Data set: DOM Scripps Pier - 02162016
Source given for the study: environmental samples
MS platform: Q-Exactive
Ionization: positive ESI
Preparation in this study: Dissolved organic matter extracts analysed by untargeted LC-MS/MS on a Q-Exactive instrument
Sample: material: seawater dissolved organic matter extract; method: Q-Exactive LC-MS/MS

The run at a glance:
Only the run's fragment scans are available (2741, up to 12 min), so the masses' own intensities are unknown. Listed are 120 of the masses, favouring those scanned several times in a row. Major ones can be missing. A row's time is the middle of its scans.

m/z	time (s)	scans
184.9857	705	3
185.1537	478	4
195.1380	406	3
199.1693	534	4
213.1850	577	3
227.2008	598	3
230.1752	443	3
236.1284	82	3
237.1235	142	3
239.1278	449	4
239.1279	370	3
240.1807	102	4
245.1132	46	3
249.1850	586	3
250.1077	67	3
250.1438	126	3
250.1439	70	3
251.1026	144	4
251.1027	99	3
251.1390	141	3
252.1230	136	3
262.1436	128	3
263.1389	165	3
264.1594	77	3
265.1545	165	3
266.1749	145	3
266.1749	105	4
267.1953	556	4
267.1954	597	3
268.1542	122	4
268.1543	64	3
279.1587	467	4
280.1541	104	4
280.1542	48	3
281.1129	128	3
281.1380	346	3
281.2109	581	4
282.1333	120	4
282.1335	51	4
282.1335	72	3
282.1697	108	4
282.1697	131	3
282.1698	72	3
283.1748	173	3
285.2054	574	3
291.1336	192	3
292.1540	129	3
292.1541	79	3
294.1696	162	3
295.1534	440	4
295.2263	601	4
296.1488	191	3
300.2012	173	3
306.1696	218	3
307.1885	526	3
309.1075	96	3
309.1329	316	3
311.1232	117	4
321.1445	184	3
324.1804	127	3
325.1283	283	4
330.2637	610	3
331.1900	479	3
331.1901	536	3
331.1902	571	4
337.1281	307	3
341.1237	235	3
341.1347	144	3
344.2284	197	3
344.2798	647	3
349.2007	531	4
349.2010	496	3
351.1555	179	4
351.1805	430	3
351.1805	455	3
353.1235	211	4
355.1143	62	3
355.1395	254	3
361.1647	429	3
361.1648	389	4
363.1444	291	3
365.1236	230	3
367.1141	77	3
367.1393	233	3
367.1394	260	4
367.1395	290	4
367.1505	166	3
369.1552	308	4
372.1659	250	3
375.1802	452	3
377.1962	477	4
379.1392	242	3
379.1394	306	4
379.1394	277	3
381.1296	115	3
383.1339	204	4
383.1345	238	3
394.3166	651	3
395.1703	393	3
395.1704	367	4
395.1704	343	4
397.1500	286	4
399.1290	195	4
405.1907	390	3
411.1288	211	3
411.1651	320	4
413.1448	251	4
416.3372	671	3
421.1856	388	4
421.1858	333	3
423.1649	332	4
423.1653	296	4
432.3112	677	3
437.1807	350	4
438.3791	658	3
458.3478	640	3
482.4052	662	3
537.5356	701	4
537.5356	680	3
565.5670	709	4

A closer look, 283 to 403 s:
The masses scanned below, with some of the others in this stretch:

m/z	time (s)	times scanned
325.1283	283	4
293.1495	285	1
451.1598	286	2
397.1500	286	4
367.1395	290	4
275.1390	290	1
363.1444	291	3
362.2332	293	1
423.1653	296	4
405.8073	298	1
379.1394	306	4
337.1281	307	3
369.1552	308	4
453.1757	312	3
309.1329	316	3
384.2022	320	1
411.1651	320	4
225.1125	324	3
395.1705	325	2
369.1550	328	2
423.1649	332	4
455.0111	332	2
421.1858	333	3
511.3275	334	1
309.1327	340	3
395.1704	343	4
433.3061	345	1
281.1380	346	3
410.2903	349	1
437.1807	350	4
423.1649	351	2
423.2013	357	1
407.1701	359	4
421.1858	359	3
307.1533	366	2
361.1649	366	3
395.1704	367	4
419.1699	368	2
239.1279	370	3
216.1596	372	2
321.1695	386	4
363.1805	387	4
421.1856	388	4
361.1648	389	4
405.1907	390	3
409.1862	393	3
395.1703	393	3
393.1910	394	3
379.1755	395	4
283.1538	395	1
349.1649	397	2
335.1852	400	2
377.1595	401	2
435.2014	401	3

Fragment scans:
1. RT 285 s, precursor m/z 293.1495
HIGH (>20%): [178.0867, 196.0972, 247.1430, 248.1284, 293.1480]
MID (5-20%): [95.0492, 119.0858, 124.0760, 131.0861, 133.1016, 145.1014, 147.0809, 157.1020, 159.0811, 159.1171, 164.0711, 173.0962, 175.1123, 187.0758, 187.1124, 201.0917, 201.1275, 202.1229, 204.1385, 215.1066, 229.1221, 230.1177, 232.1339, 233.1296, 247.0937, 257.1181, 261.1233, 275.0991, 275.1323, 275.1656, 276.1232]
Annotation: Mass differences fit NH3 to 276.1232, CH3NO to 248.1284, CH2O2 to 247.1430, C2H4O2 to 233.1296. Low-mass fragments fit 159.1171 C12H15+, 145.1014 C11H13+, 133.1016 C10H13+, 124.0760 C7H10NO+, 119.0858 C9H11+. Candidate ion formulas, none certain: C15H21N2O4+ 0.91. Top candidate: [M+H]+ of C15H20N2O4. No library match.

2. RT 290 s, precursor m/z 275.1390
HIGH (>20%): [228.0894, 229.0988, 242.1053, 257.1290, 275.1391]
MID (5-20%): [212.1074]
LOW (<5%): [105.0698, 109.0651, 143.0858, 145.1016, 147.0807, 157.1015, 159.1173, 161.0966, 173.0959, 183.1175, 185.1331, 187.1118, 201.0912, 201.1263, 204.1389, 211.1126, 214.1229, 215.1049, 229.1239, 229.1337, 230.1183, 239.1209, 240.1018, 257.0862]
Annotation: Mass differences fit H2O to 257.1290. Ion C15H19N2O3+, likely [M+H]+ of C15H18N2O3; structure open.

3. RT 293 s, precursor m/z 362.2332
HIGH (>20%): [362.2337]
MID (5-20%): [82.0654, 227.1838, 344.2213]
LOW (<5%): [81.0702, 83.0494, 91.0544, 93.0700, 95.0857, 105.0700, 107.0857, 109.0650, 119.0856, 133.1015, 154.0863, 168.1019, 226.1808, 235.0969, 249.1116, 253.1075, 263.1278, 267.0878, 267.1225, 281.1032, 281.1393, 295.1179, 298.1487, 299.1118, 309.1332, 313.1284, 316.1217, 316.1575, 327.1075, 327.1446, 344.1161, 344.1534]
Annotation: Best ion formula, uncertain: C21H32NO4+.

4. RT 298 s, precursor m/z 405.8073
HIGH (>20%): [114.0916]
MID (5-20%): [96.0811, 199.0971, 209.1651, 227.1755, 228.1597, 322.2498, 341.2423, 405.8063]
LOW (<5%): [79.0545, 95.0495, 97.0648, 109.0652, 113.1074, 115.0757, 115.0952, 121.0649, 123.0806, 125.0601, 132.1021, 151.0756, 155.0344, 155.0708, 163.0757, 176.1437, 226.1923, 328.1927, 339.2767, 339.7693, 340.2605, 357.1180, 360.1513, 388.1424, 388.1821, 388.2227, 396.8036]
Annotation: Low-mass fragments fit 114.0916 C6H12NO+, 96.0811 C6H10N+. No formula scored well. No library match.

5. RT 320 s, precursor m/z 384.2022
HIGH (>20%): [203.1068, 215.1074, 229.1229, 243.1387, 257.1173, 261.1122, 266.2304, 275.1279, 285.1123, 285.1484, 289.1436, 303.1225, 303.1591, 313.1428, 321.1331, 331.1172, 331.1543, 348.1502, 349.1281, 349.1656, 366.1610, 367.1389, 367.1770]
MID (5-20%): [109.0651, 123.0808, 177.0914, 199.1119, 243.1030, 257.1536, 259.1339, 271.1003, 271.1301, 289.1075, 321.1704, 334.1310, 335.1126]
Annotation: Mass differences fit NH3 to 367.1770, H2O + NH3 to 349.1656. Peaks explained: 349.1656 C19H25O6+, 331.1543 C19H23O5+. Ion C19H30NO7+, likely [M+NH4]+ of C19H26O7; structure open.

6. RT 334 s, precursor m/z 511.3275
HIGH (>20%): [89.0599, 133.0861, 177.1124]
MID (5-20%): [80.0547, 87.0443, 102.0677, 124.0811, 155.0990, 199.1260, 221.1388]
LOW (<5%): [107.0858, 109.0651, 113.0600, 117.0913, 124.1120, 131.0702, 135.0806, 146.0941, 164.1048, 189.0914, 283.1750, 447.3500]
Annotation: Low-mass fragments fit 133.0861 C6H13O3+, 89.0599 C4H9O2+, 87.0443 C4H7O2+. Possible markers: 133.0861 (polyethylene glycol unit), 89.0599 (polyethylene glycol unit). Candidate ion formulas, none certain: C28H47O8+ 0.38. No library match.

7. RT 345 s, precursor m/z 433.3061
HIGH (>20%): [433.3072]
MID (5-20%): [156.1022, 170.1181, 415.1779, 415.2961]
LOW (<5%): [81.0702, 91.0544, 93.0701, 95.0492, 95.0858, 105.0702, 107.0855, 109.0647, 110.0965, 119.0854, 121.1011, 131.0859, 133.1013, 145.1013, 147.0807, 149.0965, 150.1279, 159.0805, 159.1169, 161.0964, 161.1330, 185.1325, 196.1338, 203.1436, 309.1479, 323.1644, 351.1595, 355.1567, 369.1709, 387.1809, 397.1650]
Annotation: Mass differences fit H2O to 415.2961. The ion is C25H41N2O4+. This scan alone may not settle the call.

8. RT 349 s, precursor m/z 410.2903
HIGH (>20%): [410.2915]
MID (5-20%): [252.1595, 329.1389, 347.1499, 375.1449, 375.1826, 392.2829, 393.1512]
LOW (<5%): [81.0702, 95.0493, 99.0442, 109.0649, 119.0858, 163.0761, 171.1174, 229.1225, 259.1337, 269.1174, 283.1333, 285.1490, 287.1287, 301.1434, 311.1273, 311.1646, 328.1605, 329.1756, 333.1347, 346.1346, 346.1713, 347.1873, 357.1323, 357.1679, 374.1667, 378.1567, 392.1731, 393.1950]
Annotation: Low-mass fragments fit 171.1174 C13H15+, 119.0858 C9H11+, 109.0649 C7H9O+, 95.0493 C6H7O+, 81.0702 C6H9+. No formula scored well. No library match.

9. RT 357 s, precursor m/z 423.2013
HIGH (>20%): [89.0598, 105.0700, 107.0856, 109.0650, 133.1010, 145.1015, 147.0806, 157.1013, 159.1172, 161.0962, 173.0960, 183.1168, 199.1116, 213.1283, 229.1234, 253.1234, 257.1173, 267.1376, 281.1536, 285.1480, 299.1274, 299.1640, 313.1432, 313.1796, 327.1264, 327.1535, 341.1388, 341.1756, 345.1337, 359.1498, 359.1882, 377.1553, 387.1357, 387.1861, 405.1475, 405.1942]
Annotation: Best ion formula, uncertain: C22H31O8+.

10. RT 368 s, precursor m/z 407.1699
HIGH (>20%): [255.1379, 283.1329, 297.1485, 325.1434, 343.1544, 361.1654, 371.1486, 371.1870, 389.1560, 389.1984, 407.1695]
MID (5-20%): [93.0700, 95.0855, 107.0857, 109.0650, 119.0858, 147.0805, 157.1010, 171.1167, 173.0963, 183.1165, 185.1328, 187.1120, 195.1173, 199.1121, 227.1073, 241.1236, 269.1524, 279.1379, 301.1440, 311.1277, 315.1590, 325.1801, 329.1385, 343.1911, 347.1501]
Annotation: Mass differences fit 2 H2O to 371.1486, CH2O2 to 361.1654, CH2O2 + H2O to 343.1544, C6H12O6 to 227.1073. Ion C21H27O8+, likely [M+H]+ of C21H26O8; structure open.

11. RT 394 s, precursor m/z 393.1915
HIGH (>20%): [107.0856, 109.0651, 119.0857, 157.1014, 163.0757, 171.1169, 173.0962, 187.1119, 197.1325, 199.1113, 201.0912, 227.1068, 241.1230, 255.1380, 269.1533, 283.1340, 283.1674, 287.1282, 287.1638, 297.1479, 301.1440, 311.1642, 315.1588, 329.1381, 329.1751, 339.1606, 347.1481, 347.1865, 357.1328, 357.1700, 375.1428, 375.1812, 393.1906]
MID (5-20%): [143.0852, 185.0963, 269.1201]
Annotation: Ion C21H29O7+, likely [M+H]+ of C21H28O7; structure open.

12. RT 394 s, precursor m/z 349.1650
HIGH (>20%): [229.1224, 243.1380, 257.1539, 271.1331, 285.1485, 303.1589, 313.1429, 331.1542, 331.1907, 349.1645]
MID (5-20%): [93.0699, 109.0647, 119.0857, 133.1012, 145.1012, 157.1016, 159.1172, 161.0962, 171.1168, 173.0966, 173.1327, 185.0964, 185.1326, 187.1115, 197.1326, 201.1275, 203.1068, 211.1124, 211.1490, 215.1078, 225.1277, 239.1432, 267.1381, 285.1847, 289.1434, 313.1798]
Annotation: The ion is C19H25O6+.

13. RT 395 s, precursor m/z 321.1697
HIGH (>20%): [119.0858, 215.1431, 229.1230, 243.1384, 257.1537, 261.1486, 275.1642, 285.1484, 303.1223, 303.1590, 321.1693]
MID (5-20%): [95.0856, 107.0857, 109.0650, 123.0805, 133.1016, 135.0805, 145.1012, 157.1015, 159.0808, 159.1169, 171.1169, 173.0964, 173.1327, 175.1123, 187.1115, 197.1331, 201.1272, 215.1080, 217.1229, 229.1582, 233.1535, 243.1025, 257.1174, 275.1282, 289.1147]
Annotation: Fragment formulas: 303.1590 C18H23O4+, 257.1537 C17H21O2+. Ion C18H25O5+, likely [M+H]+ of C18H24O5; structure open.

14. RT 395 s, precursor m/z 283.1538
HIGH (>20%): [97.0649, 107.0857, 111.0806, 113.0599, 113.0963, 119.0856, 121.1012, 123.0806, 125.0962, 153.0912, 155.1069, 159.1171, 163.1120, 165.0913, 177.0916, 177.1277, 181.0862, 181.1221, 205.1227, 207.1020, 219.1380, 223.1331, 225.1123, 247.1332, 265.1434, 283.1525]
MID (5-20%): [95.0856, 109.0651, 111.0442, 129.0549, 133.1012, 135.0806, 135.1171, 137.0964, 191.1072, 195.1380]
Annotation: Assigned product ions: 265.1434 C15H21O4+, 225.1123 C12H17O4+, 223.1331 C13H19O3+, 181.0862 C10H13O3+, 155.1069 C9H15O2+, 107.0857 C8H11+. The ion is C15H23O5+.

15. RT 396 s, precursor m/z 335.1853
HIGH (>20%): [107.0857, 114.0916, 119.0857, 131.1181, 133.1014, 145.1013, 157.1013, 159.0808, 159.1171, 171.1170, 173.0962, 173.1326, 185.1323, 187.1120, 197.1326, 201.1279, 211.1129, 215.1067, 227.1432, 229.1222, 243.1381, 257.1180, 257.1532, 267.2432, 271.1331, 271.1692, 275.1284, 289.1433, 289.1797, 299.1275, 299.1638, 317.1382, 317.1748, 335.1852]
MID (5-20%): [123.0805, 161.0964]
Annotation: The ion is C19H27O5+.

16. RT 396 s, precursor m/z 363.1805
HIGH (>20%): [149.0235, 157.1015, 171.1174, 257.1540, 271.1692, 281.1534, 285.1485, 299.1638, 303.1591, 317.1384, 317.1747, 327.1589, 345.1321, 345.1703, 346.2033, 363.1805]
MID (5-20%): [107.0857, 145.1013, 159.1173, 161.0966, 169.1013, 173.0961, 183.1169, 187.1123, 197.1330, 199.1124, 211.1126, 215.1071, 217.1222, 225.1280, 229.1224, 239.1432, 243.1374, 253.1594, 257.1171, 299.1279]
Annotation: Fragment formulas: 345.1703 C20H25O5+, 327.1589 C20H23O4+, 317.1747 C19H25O4+, 299.1638 C19H23O3+. The ion is C20H27O6+.

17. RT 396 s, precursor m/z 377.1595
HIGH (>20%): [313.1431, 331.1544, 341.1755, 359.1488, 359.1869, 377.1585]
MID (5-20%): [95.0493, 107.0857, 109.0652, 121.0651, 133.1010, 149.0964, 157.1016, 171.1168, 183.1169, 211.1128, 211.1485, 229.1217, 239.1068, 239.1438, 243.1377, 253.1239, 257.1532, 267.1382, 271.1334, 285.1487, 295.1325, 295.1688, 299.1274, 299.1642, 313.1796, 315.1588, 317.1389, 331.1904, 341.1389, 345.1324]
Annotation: Fragments: 359.1488 C20H23O6+, 331.1544 C19H23O5+. The ion is C20H25O7+.

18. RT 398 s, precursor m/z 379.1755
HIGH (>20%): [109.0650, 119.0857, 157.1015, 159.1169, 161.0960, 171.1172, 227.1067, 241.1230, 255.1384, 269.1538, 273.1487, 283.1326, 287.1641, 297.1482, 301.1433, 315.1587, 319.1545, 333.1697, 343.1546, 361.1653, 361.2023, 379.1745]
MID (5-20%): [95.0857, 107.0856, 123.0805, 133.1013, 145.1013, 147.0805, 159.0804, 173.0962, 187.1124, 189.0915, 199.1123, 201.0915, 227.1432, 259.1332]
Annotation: Ion C20H27O7+, likely [M+H]+ of C20H26O7; structure open.

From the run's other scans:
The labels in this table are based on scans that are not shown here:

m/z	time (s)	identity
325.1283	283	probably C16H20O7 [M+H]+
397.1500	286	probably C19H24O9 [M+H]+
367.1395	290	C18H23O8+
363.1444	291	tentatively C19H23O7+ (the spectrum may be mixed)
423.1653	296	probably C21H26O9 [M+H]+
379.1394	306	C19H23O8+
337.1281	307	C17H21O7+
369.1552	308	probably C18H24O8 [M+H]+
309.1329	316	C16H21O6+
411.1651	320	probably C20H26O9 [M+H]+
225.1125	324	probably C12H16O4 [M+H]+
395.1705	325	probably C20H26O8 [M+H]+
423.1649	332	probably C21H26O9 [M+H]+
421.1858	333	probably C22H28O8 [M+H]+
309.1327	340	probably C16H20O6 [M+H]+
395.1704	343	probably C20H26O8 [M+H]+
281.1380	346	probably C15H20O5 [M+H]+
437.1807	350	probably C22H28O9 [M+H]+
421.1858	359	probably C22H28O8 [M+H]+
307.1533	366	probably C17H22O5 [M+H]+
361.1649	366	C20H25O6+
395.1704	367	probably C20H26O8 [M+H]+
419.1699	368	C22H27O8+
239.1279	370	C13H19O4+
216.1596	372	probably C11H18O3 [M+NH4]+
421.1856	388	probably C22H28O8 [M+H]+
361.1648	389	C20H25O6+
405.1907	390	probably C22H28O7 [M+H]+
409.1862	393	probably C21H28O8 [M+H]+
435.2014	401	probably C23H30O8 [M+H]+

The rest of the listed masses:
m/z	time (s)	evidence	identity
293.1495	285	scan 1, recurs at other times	unlabelled (perhaps background, or a peak's tail)
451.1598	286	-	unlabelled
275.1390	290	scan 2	probably C15H18N2O3 [M+H]+
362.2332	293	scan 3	tentatively C21H32NO4+
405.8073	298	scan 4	unlabelled
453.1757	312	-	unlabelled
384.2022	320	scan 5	probably C19H26O7 [M+NH4]+
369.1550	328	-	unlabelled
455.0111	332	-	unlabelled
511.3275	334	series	likely an ethoxylated polymer, one of a series 44.026 Da apart in neutral mass
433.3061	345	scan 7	probably C25H41N2O4+
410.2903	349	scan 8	unlabelled
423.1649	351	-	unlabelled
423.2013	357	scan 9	tentatively C22H31O8+
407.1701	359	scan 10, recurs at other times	probably C21H26O8 [M+H]+ (perhaps background, or a peak's tail)
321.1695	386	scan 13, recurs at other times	probably C18H24O5 [M+H]+ (perhaps background, or a peak's tail)
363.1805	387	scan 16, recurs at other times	C20H27O6+ (perhaps background, or a peak's tail)
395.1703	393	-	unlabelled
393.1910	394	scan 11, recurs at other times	probably C21H28O7 [M+H]+ (perhaps background, or a peak's tail)
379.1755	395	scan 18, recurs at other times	probably C20H26O7 [M+H]+ (perhaps background, or a peak's tail)
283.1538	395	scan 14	C15H23O5+
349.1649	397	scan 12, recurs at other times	C19H25O6+ (perhaps background, or a peak's tail)
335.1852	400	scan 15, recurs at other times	C19H27O5+ (perhaps background, or a peak's tail)
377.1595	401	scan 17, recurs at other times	C20H25O7+ (perhaps background, or a peak's tail)